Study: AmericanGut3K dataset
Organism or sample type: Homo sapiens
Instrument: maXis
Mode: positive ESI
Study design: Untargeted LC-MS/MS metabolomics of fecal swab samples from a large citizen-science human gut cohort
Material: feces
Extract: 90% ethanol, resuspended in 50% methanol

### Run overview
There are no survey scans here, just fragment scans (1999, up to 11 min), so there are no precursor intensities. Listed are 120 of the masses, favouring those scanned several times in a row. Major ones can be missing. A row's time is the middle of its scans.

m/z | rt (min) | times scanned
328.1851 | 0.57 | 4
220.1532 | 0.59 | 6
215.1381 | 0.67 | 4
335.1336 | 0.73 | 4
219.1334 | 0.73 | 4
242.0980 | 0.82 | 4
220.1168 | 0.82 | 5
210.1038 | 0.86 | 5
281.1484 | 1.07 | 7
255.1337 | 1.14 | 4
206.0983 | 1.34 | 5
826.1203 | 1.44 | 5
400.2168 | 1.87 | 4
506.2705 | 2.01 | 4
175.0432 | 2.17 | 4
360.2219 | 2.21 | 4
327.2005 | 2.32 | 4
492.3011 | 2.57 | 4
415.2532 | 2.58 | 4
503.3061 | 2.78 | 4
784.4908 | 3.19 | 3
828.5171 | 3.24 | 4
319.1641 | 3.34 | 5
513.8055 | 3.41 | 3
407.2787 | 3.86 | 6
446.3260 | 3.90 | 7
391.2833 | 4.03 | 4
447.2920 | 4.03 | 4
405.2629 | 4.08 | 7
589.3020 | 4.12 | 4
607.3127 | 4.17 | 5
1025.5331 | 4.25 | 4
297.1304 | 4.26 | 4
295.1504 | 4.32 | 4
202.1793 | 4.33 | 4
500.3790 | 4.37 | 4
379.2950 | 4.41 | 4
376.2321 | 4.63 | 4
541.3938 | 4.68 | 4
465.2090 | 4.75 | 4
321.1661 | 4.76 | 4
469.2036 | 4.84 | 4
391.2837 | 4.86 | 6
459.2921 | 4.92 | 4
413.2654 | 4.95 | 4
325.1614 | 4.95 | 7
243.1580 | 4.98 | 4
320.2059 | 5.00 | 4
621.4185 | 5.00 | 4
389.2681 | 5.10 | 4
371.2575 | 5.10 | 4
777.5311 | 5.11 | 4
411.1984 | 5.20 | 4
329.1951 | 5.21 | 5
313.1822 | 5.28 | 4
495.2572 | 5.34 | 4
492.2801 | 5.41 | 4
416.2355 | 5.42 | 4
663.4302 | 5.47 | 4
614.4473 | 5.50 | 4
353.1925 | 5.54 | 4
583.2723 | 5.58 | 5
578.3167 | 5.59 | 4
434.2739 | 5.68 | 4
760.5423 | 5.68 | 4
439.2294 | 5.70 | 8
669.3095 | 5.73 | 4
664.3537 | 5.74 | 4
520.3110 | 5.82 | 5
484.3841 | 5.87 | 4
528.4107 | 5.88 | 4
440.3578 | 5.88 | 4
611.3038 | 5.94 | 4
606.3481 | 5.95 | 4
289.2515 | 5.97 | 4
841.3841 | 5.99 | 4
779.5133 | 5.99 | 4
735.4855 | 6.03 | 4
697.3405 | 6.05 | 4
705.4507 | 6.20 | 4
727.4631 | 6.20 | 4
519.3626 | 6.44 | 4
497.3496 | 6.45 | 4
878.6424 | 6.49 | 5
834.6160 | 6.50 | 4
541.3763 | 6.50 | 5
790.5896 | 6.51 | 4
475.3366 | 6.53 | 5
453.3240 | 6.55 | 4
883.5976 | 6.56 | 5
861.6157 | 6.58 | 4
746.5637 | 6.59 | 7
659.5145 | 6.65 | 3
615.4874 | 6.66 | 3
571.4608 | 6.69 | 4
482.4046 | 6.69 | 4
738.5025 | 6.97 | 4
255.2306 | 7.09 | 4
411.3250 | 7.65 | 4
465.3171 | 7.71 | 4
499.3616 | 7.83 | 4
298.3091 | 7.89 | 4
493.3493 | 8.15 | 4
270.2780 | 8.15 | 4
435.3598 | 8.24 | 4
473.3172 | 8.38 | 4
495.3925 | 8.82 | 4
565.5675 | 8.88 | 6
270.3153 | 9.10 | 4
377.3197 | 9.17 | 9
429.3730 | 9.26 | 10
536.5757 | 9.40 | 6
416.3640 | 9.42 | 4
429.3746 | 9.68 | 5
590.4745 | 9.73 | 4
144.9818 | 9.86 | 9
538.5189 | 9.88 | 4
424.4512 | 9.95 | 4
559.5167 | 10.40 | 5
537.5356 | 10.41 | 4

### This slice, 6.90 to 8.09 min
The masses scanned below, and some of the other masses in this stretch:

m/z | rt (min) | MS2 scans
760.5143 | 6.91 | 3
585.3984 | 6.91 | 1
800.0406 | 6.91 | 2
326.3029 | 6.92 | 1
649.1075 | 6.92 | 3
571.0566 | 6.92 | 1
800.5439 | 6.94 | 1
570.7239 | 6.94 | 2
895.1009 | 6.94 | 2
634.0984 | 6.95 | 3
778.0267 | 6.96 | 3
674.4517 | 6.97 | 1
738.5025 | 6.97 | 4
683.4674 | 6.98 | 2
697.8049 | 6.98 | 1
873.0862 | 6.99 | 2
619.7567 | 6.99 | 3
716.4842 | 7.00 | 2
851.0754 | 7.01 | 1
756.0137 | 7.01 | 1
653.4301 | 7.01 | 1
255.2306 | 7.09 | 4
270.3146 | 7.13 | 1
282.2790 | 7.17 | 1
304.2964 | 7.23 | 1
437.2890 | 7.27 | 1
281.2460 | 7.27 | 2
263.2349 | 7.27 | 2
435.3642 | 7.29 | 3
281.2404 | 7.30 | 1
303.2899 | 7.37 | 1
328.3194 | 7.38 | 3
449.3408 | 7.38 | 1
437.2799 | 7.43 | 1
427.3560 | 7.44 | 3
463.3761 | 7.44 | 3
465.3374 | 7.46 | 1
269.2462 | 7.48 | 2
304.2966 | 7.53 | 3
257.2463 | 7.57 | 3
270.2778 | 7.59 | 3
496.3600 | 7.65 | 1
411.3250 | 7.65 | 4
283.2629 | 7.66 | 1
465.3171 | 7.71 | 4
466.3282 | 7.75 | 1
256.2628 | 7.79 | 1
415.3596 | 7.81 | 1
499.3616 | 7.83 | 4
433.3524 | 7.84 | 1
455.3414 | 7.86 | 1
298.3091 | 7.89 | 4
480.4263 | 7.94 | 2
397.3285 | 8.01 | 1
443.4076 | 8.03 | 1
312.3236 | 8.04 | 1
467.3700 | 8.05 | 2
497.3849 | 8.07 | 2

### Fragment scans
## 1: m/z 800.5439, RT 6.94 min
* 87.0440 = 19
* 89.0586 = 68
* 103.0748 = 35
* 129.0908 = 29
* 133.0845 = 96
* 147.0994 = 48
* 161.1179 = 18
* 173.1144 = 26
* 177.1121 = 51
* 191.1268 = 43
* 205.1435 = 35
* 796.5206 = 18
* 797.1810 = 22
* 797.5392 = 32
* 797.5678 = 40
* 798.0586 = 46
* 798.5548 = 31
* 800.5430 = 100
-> Fragments with one fitting formula: 129.0908 C7H13O2+, 89.0586 C4H9O2+, 87.0440 C4H7O2+. Commonly read as 89.0586 (polyethylene glycol unit), though other structures fit. No confident formula. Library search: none.

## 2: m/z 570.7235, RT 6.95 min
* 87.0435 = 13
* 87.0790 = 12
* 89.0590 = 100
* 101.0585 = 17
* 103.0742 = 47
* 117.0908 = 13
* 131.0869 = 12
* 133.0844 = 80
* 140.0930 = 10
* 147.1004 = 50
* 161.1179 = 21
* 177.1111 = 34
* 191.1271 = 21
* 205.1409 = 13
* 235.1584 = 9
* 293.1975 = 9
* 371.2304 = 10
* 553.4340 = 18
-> Fragments with one fitting formula: 117.0908 C6H13O2+, 89.0590 C4H9O2+, 87.0435 C4H7O2+. Commonly read as 89.0590 (polyethylene glycol unit), though other structures fit. No confident formula. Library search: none.

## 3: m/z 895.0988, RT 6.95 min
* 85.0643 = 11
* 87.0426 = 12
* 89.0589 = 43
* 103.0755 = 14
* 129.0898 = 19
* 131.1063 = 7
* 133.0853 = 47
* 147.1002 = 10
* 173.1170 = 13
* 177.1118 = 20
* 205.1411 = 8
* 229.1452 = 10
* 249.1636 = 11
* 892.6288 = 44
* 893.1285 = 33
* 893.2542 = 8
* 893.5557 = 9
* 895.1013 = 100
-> Fragments with one fitting formula: 173.1170 C9H17O3+, 133.0853 C6H13O3+, 131.1063 C7H15O2+, 103.0755 C5H11O2+, 89.0589 C4H9O2+, 87.0426 C4H7O2+. Commonly read as 133.0853 (polyethylene glycol unit), 89.0589 (polyethylene glycol unit), though other structures fit. No confident formula. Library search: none.

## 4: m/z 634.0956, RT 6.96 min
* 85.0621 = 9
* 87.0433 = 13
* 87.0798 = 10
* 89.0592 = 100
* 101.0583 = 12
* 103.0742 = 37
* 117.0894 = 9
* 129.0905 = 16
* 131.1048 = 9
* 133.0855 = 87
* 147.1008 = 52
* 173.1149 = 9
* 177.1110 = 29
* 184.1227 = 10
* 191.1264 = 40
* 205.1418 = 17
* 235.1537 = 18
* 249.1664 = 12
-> Fragments with one fitting formula: 147.1008 C7H15O3+, 133.0855 C6H13O3+, 129.0905 C7H13O2+, 89.0592 C4H9O2+, 87.0433 C4H7O2+. Commonly read as 133.0855 (polyethylene glycol unit), 89.0592 (polyethylene glycol unit), though other structures fit. No confident formula. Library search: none.

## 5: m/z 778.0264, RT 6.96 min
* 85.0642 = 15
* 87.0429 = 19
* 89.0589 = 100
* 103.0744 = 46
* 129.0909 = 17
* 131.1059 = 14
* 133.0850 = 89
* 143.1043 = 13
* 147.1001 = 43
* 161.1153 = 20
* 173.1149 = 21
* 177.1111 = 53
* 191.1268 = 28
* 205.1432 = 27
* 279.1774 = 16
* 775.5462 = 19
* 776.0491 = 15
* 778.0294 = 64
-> Fragments with one fitting formula: 129.0909 C7H13O2+, 89.0589 C4H9O2+, 87.0429 C4H7O2+. Commonly read as 89.0589 (polyethylene glycol unit), though other structures fit. No confident formula. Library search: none.

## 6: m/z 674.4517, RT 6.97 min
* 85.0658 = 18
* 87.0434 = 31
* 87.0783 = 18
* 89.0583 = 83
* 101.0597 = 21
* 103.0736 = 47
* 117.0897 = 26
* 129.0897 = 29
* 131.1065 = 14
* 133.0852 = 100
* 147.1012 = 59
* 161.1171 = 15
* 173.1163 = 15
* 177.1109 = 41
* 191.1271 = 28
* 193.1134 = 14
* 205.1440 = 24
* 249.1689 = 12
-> Fragments with one fitting formula: 161.1171 C8H17O3+, 147.1012 C7H15O3+, 131.1065 C7H15O2+, 101.0597 C5H9O2+, 89.0583 C4H9O2+, 87.0434 C4H7O2+. Commonly read as 89.0583 (polyethylene glycol unit), though other structures fit. No confident formula. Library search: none.

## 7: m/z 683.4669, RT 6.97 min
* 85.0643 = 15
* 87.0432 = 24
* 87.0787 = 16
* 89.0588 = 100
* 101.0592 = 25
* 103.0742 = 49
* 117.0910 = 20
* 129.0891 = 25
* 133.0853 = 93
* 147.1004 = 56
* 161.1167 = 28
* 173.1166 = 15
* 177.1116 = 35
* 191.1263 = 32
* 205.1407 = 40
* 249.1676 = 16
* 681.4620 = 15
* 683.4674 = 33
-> Fragments with one fitting formula: 173.1166 C9H17O3+, 161.1167 C8H17O3+, 133.0853 C6H13O3+, 117.0910 C6H13O2+, 89.0588 C4H9O2+, 87.0432 C4H7O2+. Commonly read as 133.0853 (polyethylene glycol unit), 89.0588 (polyethylene glycol unit), though other structures fit. No confident formula. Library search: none.

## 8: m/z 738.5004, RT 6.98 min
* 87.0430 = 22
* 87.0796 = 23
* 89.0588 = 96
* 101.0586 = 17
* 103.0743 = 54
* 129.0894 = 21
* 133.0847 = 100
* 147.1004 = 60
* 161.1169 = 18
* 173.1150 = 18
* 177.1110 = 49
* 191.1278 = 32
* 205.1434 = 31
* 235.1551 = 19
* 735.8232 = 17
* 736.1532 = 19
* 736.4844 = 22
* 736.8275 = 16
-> Fragments with one fitting formula: 161.1169 C8H17O3+, 89.0588 C4H9O2+, 87.0430 C4H7O2+. Commonly read as 89.0588 (polyethylene glycol unit), though other structures fit. Formula candidates: C37H72NO13+, score 0.25. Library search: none.

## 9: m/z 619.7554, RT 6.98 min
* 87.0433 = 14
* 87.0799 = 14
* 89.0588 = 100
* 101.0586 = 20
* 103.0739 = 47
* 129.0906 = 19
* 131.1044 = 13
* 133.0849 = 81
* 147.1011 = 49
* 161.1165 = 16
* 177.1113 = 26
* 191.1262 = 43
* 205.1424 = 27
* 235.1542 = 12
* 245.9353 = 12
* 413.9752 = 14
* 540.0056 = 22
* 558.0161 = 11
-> Fragments with one fitting formula: 161.1165 C8H17O3+, 147.1011 C7H15O3+, 129.0906 C7H13O2+, 89.0588 C4H9O2+, 87.0433 C4H7O2+. Commonly read as 89.0588 (polyethylene glycol unit), though other structures fit. No confident formula. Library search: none.

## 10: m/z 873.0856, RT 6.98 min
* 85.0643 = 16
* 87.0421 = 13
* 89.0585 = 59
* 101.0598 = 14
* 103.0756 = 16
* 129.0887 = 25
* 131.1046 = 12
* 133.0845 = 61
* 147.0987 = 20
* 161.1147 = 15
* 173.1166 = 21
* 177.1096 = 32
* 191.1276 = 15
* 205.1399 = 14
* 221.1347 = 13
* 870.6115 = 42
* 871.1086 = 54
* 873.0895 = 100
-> Fragments with one fitting formula: 173.1166 C9H17O3+, 103.0756 C5H11O2+, 101.0598 C5H9O2+, 89.0585 C4H9O2+. Commonly read as 89.0585 (polyethylene glycol unit), though other structures fit. No confident formula. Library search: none.

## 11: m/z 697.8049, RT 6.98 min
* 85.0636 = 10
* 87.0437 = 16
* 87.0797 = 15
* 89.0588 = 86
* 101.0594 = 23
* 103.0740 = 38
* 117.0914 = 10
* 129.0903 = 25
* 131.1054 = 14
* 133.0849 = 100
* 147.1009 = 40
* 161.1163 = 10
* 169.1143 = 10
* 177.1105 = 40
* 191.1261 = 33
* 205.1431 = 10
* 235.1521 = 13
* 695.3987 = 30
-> Fragments with one fitting formula: 147.1009 C7H15O3+, 101.0594 C5H9O2+, 89.0588 C4H9O2+, 87.0437 C4H7O2+. Commonly read as 89.0588 (polyethylene glycol unit), though other structures fit. No confident formula. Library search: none.

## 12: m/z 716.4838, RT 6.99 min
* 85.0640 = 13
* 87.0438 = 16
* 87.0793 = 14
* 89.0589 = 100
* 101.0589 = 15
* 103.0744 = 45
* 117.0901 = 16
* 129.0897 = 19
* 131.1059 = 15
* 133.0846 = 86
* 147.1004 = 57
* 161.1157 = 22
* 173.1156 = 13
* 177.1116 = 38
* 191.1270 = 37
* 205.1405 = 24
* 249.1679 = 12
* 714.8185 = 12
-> Fragments with one fitting formula: 89.0589 C4H9O2+, 87.0438 C4H7O2+. Commonly read as 89.0589 (polyethylene glycol unit), though other structures fit. No confident formula. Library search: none.

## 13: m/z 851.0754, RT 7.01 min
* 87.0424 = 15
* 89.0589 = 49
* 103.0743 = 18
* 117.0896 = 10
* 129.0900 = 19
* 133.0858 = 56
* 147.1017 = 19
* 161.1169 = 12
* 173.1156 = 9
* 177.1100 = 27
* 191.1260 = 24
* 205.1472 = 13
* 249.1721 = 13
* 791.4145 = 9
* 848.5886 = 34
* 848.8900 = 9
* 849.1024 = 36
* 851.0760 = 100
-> Fragments with one fitting formula: 161.1169 C8H17O3+, 133.0858 C6H13O3+, 89.0589 C4H9O2+. Commonly read as 133.0858 (polyethylene glycol unit), 89.0589 (polyethylene glycol unit), though other structures fit. No confident formula. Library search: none.

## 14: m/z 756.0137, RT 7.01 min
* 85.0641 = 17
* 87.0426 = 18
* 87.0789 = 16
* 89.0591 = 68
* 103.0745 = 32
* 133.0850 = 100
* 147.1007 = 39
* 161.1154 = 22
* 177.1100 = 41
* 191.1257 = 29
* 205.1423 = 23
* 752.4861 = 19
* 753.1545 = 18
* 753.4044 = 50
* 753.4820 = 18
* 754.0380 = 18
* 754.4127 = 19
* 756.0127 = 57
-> Fragments with one fitting formula: 89.0591 C4H9O2+, 87.0426 C4H7O2+. Commonly read as 89.0591 (polyethylene glycol unit), though other structures fit. No confident formula. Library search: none.

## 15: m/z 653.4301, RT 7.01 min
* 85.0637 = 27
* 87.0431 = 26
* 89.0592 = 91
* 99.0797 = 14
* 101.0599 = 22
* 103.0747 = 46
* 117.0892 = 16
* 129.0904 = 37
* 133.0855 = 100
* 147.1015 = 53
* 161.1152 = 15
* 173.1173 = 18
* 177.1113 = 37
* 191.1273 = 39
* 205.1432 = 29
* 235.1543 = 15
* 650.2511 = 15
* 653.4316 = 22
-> Fragments with one fitting formula: 147.1015 C7H15O3+, 133.0855 C6H13O3+, 129.0904 C7H13O2+, 101.0599 C5H9O2+, 89.0592 C4H9O2+, 87.0431 C4H7O2+. Commonly read as 133.0855 (polyethylene glycol unit), 89.0592 (polyethylene glycol unit), though other structures fit. Formula candidates: C35H62N2O7P+, score 0.09. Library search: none.

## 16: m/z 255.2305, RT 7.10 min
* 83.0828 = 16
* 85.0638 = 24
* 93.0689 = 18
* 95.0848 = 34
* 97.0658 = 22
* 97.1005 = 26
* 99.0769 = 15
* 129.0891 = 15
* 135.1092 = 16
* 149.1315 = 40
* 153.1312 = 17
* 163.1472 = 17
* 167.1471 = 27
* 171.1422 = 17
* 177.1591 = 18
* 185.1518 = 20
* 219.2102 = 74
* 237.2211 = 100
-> Ion formula C16H31O2+; adduct and structure open.
Peak formulas, by exact mass:
85.0638 = C5H9O+ loss of C11H22O
93.0689 = C7H9+
95.0848 = C7H11+ loss of C9H20O2
97.1005 = C7H13+ loss of C9H18O2
129.0891 = C7H13O2+ loss of C9H18
185.1518 = C11H21O2+ loss of C5H10
219.2102 = C16H27+ loss of 2 H2O
237.2211 = C16H29O+ loss of H2O

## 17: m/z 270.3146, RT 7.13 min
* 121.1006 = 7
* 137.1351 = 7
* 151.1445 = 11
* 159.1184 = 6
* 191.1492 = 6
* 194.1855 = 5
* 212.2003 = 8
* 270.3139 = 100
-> Ion formula C18H40N+; adduct and structure open. A better scan would help confirm this.

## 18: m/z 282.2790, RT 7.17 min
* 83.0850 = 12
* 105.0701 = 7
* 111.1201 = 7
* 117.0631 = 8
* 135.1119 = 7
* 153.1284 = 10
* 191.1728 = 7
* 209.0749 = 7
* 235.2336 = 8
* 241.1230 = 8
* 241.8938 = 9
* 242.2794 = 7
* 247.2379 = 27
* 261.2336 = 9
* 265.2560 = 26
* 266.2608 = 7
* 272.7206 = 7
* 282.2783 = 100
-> Ion formula C18H36NO+; adduct and structure open.

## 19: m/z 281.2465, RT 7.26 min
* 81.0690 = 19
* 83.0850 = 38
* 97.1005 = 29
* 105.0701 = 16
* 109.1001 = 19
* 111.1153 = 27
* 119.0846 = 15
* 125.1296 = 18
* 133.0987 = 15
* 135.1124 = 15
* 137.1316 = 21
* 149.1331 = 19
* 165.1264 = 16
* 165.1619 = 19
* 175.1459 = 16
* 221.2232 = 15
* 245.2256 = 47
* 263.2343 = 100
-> Ion formula C18H33O2+; adduct and structure open. Class: Fatty Acyls.
Peak formulas, by exact mass:
81.0690 = C6H9+
83.0850 = C6H11+ loss of C12H22O2
97.1005 = C7H13+ loss of C11H20O2
105.0701 = C8H9+
109.1001 = C8H13+ loss of C10H20O2
111.1153 = C8H15+ loss of C10H18O2
119.0846 = C9H11+
137.1316 = C10H17+ loss of C8H16O2
165.1264 = C11H17O+ loss of C7H16O
165.1619 = C12H21+ loss of C6H12O2
245.2256 = C18H29+ loss of 2 H2O
263.2343 = C18H31O+ loss of H2O

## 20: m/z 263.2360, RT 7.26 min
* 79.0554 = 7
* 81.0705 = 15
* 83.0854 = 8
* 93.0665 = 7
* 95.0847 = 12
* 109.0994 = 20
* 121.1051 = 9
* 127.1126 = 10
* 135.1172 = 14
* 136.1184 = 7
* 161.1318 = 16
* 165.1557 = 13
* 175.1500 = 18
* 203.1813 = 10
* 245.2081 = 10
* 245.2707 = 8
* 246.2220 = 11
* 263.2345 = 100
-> Ion formula C18H31O+; adduct and structure open.

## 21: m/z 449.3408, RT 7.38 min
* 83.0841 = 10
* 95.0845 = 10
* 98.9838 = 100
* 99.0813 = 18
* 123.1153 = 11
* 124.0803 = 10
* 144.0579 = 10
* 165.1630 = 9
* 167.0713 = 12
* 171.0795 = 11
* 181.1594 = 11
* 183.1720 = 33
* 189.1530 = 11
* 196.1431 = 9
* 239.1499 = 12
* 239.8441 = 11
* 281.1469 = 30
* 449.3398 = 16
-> Fragments with one fitting formula: 165.1630 C12H21+, 123.1153 C9H15+, 95.0845 C7H11+, 83.0841 C6H11+. No confident formula. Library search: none.

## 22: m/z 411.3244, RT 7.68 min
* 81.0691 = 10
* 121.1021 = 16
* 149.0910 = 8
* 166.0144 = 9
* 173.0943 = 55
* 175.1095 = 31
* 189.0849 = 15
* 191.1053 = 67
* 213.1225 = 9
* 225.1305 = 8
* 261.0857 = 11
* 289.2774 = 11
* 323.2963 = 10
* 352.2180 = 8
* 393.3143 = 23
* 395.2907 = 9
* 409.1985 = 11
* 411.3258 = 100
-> Ion formula C28H43O2+; adduct and structure open.
Candidates, with the chance of each:
26% Ergosterol peroxide, CC(C)C(C)C=CC(C)C1CCC2C1(C)CCC1C23C=CC2(CC(O)CCC12C)OO3 as [M+H-H2O]+
10% cyathisterone, CC(C)C(C)C=CC(C)C1CCC2C3=CC(=O)C4CC(=O)CCC4(C)C3CCC21C as [M+H]+
3% 3beta,5alpha-dihydroxyergosta-7,22-dien-6-one, CC(C)C(C)C=CC(C)C1CCC2C3=CC(=O)C4(O)CC(O)CCC4(C)C3CCC21C as [M+H-H2O]+
61% none of these
Peak formulas, by exact mass:
81.0691 = C6H9+
173.0943 = C12H13O+
175.1095 = C12H15O+
191.1053 = C12H15O2+
393.3143 = C28H41O+ loss of H2O
395.2907 = C27H39O2+ loss of CH4
411.3258 = C28H43O2+ (precursor)

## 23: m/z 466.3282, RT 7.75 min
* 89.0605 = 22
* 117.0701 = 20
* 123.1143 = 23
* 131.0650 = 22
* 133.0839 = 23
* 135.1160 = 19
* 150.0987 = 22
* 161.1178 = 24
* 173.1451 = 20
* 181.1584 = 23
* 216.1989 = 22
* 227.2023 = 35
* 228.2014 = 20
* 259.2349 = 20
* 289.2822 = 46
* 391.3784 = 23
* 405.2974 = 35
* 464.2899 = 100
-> Best ion formula, uncertain: C28H45NNaO3+. Another ion of the same compound would help confirm this.

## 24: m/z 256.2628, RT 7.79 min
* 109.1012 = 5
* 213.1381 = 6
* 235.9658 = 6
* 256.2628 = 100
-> Best ion formula, uncertain: C16H34NO+.

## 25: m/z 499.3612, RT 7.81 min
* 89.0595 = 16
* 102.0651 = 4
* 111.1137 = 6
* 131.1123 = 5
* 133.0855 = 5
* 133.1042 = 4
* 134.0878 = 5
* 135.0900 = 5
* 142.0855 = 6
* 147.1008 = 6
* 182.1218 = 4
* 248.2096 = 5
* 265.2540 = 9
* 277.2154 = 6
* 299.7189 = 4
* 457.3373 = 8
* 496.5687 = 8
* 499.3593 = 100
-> Best ion formula, uncertain: C26H52NaO7+. Another ion of the same compound would help confirm this.

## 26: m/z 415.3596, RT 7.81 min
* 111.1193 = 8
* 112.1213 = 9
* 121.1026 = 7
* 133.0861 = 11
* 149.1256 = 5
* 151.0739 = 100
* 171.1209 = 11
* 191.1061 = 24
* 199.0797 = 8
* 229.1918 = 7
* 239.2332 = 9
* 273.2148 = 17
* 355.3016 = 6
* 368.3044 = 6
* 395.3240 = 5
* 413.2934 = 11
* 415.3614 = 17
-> Best ion formula, uncertain: C28H47O2+. A better scan would help confirm this.
Candidates for C28H46O2 [M+H]+, with the chance of each:
8% CC(=CCCC1(C)CCc2cc(O)c(C)c(C)c2O1)CCCC(C)CCCC(C)C
8% dehydro-gamma-tocopherol, Cc1c(O)cc2c(c1C)OC(C)(CCCC(C)CCCC(C)CCCC(C)C)C=C2
5% CC(=CCCC(C)CCCC1(C)CCc2c(C)c(O)cc(C)c2O1)CCCC(C)C
5% CC(C)=CCCC(C)CCCC(C)CCCC1(C)CCc2cc(O)c(C)c(C)c2O1
4% CC(=CCCC(C)CCCC1(C)CCc2cc(O)c(C)c(C)c2O1)CCCC(C)C
70% none of these
Peak formulas, by exact mass:
151.0739 = C9H11O2+
191.1061 = C12H15O2+

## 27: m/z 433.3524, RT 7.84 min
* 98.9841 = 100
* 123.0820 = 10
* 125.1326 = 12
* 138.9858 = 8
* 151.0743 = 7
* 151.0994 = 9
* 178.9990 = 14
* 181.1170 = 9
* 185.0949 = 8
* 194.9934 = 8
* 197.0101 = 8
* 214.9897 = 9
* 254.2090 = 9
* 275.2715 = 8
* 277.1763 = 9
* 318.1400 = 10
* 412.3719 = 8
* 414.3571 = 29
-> Best ion formula, uncertain: C24H49O6+. A better scan would help confirm this. Some main peaks are unassigned, so the spectrum may be mixed.

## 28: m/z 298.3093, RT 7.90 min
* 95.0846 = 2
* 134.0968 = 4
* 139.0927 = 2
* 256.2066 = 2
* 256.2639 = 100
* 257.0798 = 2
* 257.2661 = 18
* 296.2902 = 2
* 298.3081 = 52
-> Ion formula C19H40NO+; adduct and structure open. A better scan would help confirm this.

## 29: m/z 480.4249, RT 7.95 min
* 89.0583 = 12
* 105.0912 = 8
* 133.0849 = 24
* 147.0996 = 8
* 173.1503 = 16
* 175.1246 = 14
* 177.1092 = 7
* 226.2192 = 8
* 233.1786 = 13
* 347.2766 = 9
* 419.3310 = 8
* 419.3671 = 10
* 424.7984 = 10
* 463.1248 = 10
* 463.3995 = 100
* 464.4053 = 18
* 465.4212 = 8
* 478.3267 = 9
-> Best ion formula, uncertain: C26H58NO6+. A better scan would help confirm this.

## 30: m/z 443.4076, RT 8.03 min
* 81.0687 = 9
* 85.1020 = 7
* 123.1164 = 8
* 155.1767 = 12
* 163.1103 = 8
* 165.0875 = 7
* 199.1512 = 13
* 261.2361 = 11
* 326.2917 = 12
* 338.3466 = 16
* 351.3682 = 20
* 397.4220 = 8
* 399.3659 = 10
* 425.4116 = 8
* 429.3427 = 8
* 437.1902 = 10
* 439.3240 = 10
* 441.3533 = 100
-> Fragments with one fitting formula: 123.1164 C9H15+, 81.0687 C6H9+. No confident formula. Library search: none.

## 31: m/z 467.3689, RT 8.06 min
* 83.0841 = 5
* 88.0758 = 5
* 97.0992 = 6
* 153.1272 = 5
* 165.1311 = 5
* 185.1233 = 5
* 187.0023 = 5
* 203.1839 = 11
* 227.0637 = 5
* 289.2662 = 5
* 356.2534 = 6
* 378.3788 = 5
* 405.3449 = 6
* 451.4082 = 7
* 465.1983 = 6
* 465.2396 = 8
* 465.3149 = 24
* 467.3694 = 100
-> Fragments with one fitting formula: 153.1272 C10H17O+, 88.0758 C4H10NO+, 83.0841 C6H11+. No confident formula. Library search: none.

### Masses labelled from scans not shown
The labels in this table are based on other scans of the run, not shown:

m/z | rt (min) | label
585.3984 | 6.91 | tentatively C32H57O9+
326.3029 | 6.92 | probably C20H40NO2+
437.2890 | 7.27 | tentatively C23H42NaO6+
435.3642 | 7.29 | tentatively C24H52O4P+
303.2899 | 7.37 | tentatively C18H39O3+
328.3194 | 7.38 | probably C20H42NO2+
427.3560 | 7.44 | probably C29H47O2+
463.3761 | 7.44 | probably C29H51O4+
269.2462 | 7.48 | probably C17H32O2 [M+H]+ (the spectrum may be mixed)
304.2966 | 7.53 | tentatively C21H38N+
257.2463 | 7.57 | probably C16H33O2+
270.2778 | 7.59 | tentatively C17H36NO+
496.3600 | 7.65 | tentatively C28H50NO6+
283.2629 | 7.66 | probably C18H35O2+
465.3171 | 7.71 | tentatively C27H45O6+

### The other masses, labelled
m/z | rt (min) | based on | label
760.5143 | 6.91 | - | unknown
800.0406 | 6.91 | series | likely a PEG-type polymer or detergent, in a series 44.026 Da apart in neutral mass
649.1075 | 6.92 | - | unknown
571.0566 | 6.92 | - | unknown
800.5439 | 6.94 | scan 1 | unknown
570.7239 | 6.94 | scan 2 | unknown
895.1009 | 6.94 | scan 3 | unknown
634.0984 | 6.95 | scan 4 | unknown
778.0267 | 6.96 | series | likely a PEG-type polymer or detergent, in a series 44.026 Da apart in neutral mass
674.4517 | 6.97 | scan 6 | unknown
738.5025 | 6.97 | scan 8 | unknown
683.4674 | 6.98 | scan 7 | unknown
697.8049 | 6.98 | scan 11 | unknown
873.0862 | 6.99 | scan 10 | unknown
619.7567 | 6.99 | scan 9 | unknown
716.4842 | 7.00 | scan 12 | unknown
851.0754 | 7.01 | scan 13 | unknown
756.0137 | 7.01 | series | likely a PEG-type polymer or detergent, in a series 44.026 Da apart in neutral mass
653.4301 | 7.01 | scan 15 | unknown
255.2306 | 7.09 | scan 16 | C16H31O2+
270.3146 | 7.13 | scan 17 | probably C18H40N+
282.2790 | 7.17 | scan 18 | probably C18H36NO+
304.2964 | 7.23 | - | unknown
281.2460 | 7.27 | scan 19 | C18H33O2+
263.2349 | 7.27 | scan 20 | probably C18H31O+
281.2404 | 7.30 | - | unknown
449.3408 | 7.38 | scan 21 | unknown
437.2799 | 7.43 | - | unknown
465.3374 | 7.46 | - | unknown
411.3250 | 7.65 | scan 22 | C28H43O2+
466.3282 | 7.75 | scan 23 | tentatively C28H45NNaO3+
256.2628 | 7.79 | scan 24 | tentatively C16H34NO+
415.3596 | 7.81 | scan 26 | tentatively C28H47O2+
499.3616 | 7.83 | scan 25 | tentatively C26H52NaO7+
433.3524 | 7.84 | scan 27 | tentatively C24H49O6+ (the spectrum may be mixed)
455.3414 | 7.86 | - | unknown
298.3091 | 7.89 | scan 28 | probably C19H40NO+
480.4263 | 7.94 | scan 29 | tentatively C26H58NO6+
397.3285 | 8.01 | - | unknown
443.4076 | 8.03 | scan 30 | unknown
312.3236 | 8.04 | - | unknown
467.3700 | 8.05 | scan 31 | unknown
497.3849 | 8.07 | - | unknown